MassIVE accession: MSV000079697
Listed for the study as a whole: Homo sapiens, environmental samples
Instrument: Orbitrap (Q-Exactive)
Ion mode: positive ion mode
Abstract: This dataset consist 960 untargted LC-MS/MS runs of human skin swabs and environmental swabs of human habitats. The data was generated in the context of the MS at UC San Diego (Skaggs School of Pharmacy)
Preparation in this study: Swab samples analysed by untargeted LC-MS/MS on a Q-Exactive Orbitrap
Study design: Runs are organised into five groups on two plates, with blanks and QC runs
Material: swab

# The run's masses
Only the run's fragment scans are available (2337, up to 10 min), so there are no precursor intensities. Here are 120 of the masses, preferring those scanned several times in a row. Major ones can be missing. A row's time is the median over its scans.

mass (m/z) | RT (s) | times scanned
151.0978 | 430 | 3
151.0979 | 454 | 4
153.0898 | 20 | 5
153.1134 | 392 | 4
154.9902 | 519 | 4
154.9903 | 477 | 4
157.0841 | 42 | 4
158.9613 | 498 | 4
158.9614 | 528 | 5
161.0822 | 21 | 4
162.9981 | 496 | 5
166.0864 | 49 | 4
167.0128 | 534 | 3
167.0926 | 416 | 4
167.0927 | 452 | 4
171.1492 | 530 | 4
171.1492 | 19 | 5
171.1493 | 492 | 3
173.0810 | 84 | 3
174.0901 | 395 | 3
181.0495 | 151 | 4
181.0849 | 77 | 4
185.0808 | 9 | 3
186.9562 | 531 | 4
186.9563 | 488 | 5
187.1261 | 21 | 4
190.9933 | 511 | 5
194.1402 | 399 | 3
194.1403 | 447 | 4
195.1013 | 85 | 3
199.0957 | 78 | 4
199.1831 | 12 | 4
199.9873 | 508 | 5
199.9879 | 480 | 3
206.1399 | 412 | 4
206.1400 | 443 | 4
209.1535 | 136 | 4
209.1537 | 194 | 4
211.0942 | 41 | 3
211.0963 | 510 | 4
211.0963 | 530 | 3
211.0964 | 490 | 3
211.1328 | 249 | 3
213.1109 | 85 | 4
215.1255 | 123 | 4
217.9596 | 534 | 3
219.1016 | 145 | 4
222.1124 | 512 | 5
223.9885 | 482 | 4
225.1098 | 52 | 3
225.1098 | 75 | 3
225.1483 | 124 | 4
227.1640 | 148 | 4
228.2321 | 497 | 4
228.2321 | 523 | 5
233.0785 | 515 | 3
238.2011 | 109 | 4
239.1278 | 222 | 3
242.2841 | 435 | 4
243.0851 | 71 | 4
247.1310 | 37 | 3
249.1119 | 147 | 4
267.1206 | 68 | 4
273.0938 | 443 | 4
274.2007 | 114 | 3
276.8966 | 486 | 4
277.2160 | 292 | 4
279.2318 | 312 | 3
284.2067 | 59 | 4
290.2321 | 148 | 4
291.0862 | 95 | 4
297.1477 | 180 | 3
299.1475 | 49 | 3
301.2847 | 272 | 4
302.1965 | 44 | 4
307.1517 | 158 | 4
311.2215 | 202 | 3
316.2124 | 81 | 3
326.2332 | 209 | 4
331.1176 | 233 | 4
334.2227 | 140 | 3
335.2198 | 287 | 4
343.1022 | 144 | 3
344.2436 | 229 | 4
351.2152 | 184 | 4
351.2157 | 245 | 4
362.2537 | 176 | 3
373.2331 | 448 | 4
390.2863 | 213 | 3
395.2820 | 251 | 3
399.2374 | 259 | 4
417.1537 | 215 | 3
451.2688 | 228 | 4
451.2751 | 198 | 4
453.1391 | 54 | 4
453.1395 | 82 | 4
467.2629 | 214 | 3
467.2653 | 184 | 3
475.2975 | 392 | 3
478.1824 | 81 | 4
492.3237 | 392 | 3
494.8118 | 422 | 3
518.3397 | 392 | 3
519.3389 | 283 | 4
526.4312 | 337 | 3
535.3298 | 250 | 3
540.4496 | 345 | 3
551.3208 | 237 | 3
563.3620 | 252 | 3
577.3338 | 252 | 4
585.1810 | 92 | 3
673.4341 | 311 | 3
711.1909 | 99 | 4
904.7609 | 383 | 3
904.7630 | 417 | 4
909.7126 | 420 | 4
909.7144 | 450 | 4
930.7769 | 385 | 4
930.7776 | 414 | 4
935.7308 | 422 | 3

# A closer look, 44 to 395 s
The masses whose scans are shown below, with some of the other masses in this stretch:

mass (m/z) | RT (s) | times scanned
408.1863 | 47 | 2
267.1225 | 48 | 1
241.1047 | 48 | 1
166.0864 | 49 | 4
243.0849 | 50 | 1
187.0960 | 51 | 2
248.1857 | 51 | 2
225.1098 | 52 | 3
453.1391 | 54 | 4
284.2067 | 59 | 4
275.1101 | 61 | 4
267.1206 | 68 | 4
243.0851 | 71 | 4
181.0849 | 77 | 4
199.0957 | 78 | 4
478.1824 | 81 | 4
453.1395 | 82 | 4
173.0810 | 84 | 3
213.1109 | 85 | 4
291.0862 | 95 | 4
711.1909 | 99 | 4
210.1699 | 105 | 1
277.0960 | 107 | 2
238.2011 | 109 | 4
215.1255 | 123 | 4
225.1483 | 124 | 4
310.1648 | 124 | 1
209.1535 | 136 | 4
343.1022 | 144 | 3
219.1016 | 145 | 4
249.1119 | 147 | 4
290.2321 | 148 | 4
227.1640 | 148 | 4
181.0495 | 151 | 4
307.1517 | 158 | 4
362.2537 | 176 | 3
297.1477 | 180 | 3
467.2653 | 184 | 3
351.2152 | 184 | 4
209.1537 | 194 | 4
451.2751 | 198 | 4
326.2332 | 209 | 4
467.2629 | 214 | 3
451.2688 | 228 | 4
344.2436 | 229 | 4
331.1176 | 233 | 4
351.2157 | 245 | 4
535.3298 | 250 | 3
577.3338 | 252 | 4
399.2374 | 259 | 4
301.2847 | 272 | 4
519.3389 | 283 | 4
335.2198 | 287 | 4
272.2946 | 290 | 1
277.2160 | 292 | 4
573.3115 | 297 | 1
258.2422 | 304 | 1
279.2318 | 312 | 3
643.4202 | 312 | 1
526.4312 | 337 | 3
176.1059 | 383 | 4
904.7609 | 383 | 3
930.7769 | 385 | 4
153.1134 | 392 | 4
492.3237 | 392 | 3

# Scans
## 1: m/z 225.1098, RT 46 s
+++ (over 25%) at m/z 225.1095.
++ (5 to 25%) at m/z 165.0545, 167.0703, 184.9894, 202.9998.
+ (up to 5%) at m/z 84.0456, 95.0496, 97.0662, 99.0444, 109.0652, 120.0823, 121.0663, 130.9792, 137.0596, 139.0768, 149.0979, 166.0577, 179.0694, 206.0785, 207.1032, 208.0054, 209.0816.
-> Losses from the precursor: C2H6O to 179.0694. Fragments with one fitting formula: 99.0444 C5H7O2+.

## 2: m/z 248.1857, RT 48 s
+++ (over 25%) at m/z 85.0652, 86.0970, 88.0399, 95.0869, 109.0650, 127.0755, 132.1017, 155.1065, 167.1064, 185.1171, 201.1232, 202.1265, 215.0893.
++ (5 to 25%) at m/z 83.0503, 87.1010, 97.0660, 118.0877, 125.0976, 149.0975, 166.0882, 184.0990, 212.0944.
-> Best ion formula, uncertain: C12H26NO4+. Estimated probability 0.78.
Annotated peaks:
- 83.0503 C5H7O+
- 85.0652 C5H9O+
- 109.0650 C7H9O+
- 127.0755 C7H11O2+
- 155.1065 C9H15O2+
- 167.1064 C10H15O2+
- 185.1171 C10H17O3+

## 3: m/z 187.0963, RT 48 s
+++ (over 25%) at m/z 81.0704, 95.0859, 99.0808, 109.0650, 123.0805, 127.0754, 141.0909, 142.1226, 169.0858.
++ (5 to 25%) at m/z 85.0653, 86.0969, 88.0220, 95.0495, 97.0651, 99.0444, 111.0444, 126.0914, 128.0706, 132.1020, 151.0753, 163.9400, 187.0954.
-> Losses from the precursor: H2O to 169.0858, 2 H2O to 151.0753, CH2O2 to 141.0909, C2H4O2 to 127.0754. Fragments with one fitting formula: 128.0706 C6H10NO2+, 127.0754 C7H11O2+, 126.0914 C7H12NO+, 111.0444 C6H7O2+, 109.0650 C7H9O+, 99.0808 C6H11O+, 99.0444 C5H7O2+, 97.0651 C6H9O+, 95.0859 C7H11+, 95.0495 C6H7O+, 85.0653 C5H9O+, 81.0704 C6H9+.

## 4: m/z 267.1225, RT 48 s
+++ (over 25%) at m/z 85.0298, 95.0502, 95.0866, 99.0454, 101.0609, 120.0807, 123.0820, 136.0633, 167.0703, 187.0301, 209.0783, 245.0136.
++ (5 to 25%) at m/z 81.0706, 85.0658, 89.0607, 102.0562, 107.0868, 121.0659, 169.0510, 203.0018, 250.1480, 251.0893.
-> Losses from the precursor: C6H10O4 to 121.0659. Fragments with one fitting formula: 169.0510 C9H5N4+, 120.0807 C8H10N+, 81.0706 C6H9+. Commonly read as 120.0807 (phenylalanine immonium), though other structures fit.

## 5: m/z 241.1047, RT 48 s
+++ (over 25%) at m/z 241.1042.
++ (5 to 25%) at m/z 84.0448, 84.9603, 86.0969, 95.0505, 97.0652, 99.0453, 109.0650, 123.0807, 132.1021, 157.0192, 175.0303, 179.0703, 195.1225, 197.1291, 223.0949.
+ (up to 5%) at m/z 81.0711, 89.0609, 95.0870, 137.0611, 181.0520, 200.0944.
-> Losses from the precursor: H2O to 223.0949. Fragments with one fitting formula: 132.1021 C6H14NO2+, 97.0652 C6H9O+, 86.0969 C5H12N+, 84.0448 C4H6NO+. Commonly read as 86.0969 (leucine or isoleucine immonium), 84.0448 (glutamate or glutamine fragment), though other structures fit.

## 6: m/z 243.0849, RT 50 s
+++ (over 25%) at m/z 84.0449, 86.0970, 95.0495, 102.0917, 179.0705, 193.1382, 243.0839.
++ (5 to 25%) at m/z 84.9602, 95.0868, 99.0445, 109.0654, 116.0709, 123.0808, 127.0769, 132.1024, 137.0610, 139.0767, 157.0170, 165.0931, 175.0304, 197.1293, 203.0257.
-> Fragments with one fitting formula: 99.0445 C5H7O2+, 95.0495 C6H7O+, 84.0449 C4H6NO+. Commonly read as 84.0449 (glutamate or glutamine fragment), though other structures fit.

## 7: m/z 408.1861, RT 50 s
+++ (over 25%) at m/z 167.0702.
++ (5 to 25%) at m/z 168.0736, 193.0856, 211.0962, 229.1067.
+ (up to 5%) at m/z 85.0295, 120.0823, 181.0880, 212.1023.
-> Tentatively COc1cc(CC(O)CO)cc(OC)c1OC1OC(CO)C(O)C(O)C1O or a related isomer (C17H26O10, [M+NH4]+). Estimated probability 0.53.
Annotated peaks:
- 167.0702 C9H11O3+
- 193.0856 C11H13O3+
- 211.0962 C11H15O4+
- 229.1067 C11H17O5+

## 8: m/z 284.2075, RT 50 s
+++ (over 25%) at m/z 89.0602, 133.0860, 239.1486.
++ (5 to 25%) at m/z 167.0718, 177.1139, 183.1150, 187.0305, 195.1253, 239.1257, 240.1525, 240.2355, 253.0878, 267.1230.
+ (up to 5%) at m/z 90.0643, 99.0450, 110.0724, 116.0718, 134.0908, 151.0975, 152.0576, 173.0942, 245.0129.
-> C12H30NO6+; most likely C12H26O6 as [M+NH4]+. No structure assigned. A better scan would help confirm this. Estimated probability 0.76.
Annotated peaks:
- 89.0602 C4H9O2+
- 99.0450 C5H7O2+
- 133.0860 C6H13O3+
- 239.1486 C10H23O6+ (loss of C2H7N)

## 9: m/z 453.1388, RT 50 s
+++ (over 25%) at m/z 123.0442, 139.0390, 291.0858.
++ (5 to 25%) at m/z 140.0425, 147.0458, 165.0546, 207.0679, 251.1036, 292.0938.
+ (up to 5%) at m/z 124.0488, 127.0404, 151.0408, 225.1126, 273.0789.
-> Tentatively Catechin 7-O-glucopyranoside, OCC1OC(Oc2cc(O)c3c(c2)OC(c2ccc(O)c(O)c2)C(O)C3)C(O)C(O)C1O or a related isomer (C21H24O11, [M+H]+). Estimated probability 0.50. Class: Flavonoids.
Annotated peaks:
- 123.0442 C7H7O2+
- 139.0390 C7H7O3+
- 165.0546 C9H9O3+
- 225.1126 C12H17O4+
- 291.0858 C15H15O6+

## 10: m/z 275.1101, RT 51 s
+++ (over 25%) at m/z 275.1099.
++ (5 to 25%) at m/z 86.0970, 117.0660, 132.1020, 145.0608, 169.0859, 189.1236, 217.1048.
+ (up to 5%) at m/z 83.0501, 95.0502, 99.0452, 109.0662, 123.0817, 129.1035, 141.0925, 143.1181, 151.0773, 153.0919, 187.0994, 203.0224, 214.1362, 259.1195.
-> Fragments with one fitting formula: 145.0608 C5H9N2O3+, 143.1181 C7H15N2O+, 132.1020 C6H14NO2+, 117.0660 C4H9N2O2+, 86.0970 C5H12N+. Commonly read as 86.0970 (leucine or isoleucine immonium), though other structures fit.

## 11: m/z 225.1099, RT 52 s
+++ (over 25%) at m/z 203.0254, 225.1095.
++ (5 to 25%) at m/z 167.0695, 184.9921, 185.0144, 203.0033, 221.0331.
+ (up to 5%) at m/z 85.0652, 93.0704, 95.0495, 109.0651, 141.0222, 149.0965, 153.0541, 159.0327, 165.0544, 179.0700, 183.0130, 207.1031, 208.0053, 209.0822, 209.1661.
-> C10H18NaO4+; most likely C10H18O4 as [M+Na]+. No structure assigned.

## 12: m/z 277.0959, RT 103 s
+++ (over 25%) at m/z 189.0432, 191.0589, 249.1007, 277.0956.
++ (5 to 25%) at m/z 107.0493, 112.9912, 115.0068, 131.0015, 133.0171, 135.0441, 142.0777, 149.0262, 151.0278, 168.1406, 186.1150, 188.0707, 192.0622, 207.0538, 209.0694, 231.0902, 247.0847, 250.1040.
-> Probably not a sample metabolite as such: calcium adduct ion, CaC10H21O6+. Estimated probability 0.94.

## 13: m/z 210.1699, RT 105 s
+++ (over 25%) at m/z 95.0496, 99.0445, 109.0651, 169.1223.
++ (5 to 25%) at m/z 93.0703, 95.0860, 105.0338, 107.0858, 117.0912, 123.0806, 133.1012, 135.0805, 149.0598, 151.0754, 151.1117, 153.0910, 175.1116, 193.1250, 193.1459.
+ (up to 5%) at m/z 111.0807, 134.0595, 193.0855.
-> Best ion formula, uncertain: C9H24NO4+. Another ion of the same compound would help confirm this. Estimated probability 0.70.
Annotated peaks:
- 93.0703 C7H9+
- 95.0496 C6H7O+
- 95.0860 C7H11+
- 99.0445 C5H7O2+
- 107.0858 C8H11+
- 109.0651 C7H9O+
- 111.0807 C7H11O+
- 117.0912 C6H13O2+

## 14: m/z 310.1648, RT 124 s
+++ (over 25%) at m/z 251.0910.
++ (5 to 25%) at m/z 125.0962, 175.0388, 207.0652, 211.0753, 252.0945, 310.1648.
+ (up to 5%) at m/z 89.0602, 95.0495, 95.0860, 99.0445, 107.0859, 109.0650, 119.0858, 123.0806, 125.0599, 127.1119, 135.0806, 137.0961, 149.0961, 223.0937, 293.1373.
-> [M]+ of C16H24NO5, probably Sinapine, COc1cc(C=CC(=O)OCC[N+](C)(C)C)cc(OC)c1O. Estimated probability 0.86. Class: Cinnamic acids and derivatives. A better scan would help confirm this.
Ranked candidates for C16H24NO5 [M]+:
- Sinapine, COc1cc(C=CC(=O)OCC[N+](C)(C)C)cc(OC)c1O, p=0.86
- other, p=0.14
Annotated peaks:
- 99.0445 C5H7O2+
- 109.0650 C7H9O+
- 207.0652 C11H11O4+
- 211.0753 C14H11O2+
- 251.0910 C13H15O5+ (loss of C3H9N)
- 310.1648 C16H24NO5+ precursor

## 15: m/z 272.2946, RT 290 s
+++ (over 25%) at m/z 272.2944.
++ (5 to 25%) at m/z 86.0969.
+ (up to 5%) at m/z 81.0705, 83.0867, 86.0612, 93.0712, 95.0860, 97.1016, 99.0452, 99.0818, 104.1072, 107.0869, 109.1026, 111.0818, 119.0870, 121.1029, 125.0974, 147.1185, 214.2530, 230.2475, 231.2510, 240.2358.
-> Composition C17H38NO+; not identified further.

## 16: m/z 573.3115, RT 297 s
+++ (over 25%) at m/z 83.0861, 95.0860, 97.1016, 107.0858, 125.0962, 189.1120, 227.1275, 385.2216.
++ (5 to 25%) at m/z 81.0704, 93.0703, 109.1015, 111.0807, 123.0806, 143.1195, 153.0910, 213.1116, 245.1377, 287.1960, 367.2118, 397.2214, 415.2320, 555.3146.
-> Best ion formula, uncertain: C38H41N2O3+. Another ion of the same compound would help confirm this. Estimated probability 0.57.
Annotated peaks:
- 81.0704 C6H9+
- 83.0861 C6H11+
- 93.0703 C7H9+
- 95.0860 C7H11+
- 97.1016 C7H13+
- 107.0858 C8H11+
- 109.1015 C8H13+
- 111.0807 C7H11O+
- 153.0910 C9H13O2+

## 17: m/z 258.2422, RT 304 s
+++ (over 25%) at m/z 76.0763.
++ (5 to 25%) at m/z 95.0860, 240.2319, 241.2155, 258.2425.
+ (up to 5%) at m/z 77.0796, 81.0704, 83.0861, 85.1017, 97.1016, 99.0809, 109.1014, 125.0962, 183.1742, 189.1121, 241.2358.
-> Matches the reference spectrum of Lauric isopropanolamide. Formula C15H31NO2, ion [M+H]+, structure CCCCCCCCCCCC(=O)NCC(C)O. Chain isomers are possible. Class: Lipids and lipid-like molecules > Fatty Acyls.
Annotated peaks:
- 76.0763 C3H10NO+
- 81.0704 C6H9+
- 83.0861 C6H11+
- 85.1017 C6H13+
- 95.0860 C7H11+
- 97.1016 C7H13+
- 109.1014 C8H13+
- 183.1742 C12H23O+ (loss of C3H9NO)
- 240.2319 C15H30NO+ (loss of H2O)
- 258.2425 C15H32NO2+ precursor

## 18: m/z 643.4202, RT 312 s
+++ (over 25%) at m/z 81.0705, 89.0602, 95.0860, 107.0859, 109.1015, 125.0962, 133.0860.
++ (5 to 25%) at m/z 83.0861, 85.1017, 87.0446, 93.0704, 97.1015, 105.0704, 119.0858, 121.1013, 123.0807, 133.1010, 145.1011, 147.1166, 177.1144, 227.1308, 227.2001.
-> Ranked ion formulas (unconfirmed): C38H59O8+, score 0.79. Top candidate: [M+H]+ of C38H58O8. Under C38H59O8+: fragments: 227.2001 C14H27O2+, 147.1166 C11H15+, 145.1011 C11H13+, 133.1010 C10H13+, 119.0858 C9H11+, 109.1015 C8H13+, 107.0859 C8H11+, 105.0704 C8H9+, 97.1015 C7H13+, 95.0860 C7H11+, 93.0704 C7H9+, 87.0446 C4H7O2+, 85.1017 C6H13+, 83.0861 C6H11+, 81.0705 C6H9+.

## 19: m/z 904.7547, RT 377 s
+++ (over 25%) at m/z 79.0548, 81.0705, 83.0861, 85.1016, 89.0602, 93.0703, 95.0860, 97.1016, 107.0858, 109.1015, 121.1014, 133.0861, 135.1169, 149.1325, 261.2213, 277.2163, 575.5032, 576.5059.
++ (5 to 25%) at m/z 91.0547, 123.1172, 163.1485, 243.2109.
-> Best ion formula, uncertain: C53H103NNaO8+. Another ion of the same compound would help confirm this. Estimated probability 0.66.
Annotated peaks:
- 79.0548 C6H7+
- 81.0705 C6H9+
- 83.0861 C6H11+
- 85.1016 C6H13+
- 91.0547 C7H7+
- 93.0703 C7H9+
- 95.0860 C7H11+
- 97.1016 C7H13+
- 107.0858 C8H11+
- 109.1015 C8H13+
- 123.1172 C9H15+
- 135.1169 C10H15+
- 149.1325 C11H17+
- 163.1485 C12H19+
- 243.2109 C18H27+
- 261.2213 C18H29O+
- 277.2163 C18H29O2+

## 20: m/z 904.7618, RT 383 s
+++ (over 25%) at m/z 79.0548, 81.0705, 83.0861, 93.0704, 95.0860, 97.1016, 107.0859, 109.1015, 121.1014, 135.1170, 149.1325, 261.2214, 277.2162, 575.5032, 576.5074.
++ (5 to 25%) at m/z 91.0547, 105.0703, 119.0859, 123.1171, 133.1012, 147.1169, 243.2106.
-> Best ion formula, uncertain: C53H103NNaO8+. Another ion of the same compound would help confirm this. Estimated probability 0.53.
Annotated peaks:
- 79.0548 C6H7+
- 81.0705 C6H9+
- 83.0861 C6H11+
- 91.0547 C7H7+
- 93.0704 C7H9+
- 95.0860 C7H11+
- 97.1016 C7H13+
- 105.0703 C8H9+
- 107.0859 C8H11+
- 109.1015 C8H13+
- 119.0859 C9H11+
- 123.1171 C9H15+
- 133.1012 C10H13+
- 135.1170 C10H15+
- 147.1169 C11H15+
- 149.1325 C11H17+
- 243.2106 C18H27+
- 261.2214 C18H29O+
- 277.2162 C18H29O2+

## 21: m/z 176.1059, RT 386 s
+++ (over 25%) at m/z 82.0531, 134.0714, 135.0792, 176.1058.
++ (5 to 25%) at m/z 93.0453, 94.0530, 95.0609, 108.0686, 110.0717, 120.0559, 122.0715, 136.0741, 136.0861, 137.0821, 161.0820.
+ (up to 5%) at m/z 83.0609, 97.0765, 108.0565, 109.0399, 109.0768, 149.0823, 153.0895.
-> Fragments with one fitting formula: 134.0714 C7H8N3+, 122.0715 C6H8N3+, 120.0559 C6H6N3+, 110.0717 C5H8N3+.

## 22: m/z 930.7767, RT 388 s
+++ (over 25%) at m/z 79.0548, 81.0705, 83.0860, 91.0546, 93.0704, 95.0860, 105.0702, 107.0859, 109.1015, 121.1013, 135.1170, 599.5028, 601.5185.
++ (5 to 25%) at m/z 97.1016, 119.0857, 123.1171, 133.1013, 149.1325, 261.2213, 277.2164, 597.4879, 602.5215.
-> Best ion formula, uncertain: C57H104NO8+.
Annotated peaks:
- 79.0548 C6H7+
- 81.0705 C6H9+
- 83.0860 C6H11+
- 91.0546 C7H7+
- 93.0704 C7H9+
- 95.0860 C7H11+
- 97.1016 C7H13+
- 105.0702 C8H9+
- 107.0859 C8H11+
- 109.1015 C8H13+
- 119.0857 C9H11+
- 123.1171 C9H15+
- 133.1013 C10H13+
- 135.1170 C10H15+
- 149.1325 C11H17+
- 261.2213 C18H29O+
- 277.2164 C18H29O2+
- 597.4879 C39H65O4+
- 599.5028 C39H67O4+
- 601.5185 C39H69O4+

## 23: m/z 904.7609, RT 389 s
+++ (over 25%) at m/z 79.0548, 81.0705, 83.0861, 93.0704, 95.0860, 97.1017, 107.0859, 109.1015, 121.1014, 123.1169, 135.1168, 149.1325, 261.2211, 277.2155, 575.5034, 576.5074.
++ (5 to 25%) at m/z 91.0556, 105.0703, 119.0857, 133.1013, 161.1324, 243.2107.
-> Best ion formula, uncertain: C53H103NNaO8+. Another ion of the same compound would help confirm this. Estimated probability 0.61.
Annotated peaks:
- 79.0548 C6H7+
- 81.0705 C6H9+
- 83.0861 C6H11+
- 93.0704 C7H9+
- 95.0860 C7H11+
- 97.1017 C7H13+
- 105.0703 C8H9+
- 107.0859 C8H11+
- 109.1015 C8H13+
- 119.0857 C9H11+
- 123.1169 C9H15+
- 133.1013 C10H13+
- 135.1168 C10H15+
- 149.1325 C11H17+
- 161.1324 C12H17+
- 243.2107 C18H27+
- 261.2211 C18H29O+
- 277.2155 C18H29O2+

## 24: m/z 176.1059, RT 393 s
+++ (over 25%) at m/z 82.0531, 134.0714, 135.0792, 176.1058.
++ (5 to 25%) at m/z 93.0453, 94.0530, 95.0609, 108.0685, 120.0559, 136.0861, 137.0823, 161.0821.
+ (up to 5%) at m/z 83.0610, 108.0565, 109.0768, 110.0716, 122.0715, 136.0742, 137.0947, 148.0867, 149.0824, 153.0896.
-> Fragments with one fitting formula: 137.0823 C6H9N4+, 134.0714 C7H8N3+, 120.0559 C6H6N3+.

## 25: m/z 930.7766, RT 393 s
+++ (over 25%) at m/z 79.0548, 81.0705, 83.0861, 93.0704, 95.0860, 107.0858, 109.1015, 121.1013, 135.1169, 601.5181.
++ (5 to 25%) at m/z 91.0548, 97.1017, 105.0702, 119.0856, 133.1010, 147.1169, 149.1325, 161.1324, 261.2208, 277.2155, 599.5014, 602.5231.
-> Best ion formula, uncertain: C57H104NO8+.
Annotated peaks:
- 79.0548 C6H7+
- 81.0705 C6H9+
- 83.0861 C6H11+
- 91.0548 C7H7+
- 93.0704 C7H9+
- 95.0860 C7H11+
- 97.1017 C7H13+
- 105.0702 C8H9+
- 107.0858 C8H11+
- 109.1015 C8H13+
- 119.0856 C9H11+
- 133.1010 C10H13+
- 135.1169 C10H15+
- 147.1169 C11H15+
- 149.1325 C11H17+
- 161.1324 C12H17+
- 261.2208 C18H29O+
- 601.5181 C39H69O4+

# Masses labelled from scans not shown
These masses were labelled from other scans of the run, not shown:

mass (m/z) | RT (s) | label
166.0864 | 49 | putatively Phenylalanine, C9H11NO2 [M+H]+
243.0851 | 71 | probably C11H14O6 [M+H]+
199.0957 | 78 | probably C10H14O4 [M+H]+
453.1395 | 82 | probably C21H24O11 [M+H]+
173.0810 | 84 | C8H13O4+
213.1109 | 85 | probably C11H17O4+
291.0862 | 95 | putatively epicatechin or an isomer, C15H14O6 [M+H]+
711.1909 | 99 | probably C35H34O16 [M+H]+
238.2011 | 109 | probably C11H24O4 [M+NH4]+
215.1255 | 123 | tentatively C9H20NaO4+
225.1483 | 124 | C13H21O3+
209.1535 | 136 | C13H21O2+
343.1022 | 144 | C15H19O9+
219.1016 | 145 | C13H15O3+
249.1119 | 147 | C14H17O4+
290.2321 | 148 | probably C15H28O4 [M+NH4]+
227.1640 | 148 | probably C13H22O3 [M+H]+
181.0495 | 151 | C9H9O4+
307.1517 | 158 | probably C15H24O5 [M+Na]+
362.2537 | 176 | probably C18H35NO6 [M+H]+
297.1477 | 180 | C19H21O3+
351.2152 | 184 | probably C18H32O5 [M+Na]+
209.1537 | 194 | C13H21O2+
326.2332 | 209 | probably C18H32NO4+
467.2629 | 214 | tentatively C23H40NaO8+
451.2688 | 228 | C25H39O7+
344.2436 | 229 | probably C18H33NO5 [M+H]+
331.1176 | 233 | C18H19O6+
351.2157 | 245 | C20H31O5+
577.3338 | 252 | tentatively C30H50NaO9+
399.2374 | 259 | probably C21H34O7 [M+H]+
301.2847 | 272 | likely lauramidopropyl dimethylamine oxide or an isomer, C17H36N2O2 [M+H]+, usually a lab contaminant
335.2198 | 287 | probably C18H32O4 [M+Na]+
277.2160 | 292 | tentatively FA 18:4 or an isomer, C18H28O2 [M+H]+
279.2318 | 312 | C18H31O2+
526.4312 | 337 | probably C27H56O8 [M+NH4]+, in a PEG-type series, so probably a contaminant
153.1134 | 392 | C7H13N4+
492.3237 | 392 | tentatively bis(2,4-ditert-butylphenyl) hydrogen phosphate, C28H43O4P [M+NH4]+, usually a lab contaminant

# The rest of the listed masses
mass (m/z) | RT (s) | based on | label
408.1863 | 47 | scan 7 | tentatively COc1cc(CC(O)CO)cc(OC)c1OC1OC(CO)C(O)C(O)C1O or an isomer, C17H26O10 [M+NH4]+
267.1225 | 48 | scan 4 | not assigned
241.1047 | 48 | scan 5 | not assigned
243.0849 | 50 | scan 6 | not assigned
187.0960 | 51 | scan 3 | not assigned
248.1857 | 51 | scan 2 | tentatively C12H26NO4+
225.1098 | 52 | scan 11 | probably C10H18O4 [M+Na]+
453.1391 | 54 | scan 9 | tentatively Catechin 7-O-glucopyranoside or an isomer, C21H24O11 [M+H]+
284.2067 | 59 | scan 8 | probably C12H26O6 [M+NH4]+
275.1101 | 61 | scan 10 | not assigned
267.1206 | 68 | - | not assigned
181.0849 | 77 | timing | probably [M+H-H2O]+ of the molecule that gives 199.0957 (C10H14O4)
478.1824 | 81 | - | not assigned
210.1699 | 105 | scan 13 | tentatively C9H24NO4+
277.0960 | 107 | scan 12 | probably a calcium adduct ion
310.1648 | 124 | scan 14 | likely Sinapine, C16H24NO5 [M]+
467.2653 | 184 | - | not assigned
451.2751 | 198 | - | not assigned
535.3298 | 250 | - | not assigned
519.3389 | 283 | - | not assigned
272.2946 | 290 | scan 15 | probably C17H38NO+
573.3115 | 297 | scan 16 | tentatively C38H41N2O3+
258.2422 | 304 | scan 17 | putatively Lauric isopropanolamide or an isomer, C15H31NO2 [M+H]+
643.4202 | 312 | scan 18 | not assigned
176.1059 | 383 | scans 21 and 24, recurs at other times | not assigned (perhaps background, or a peak's tail)
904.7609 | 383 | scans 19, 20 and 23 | tentatively C53H103NNaO8+
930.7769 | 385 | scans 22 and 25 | tentatively C57H104NO8+

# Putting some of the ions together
- At 78 s, 2 masses probably come from one molecule, C10H14O4: 199.0957 [M+H]+ and 181.0849 [M+H-H2O]+.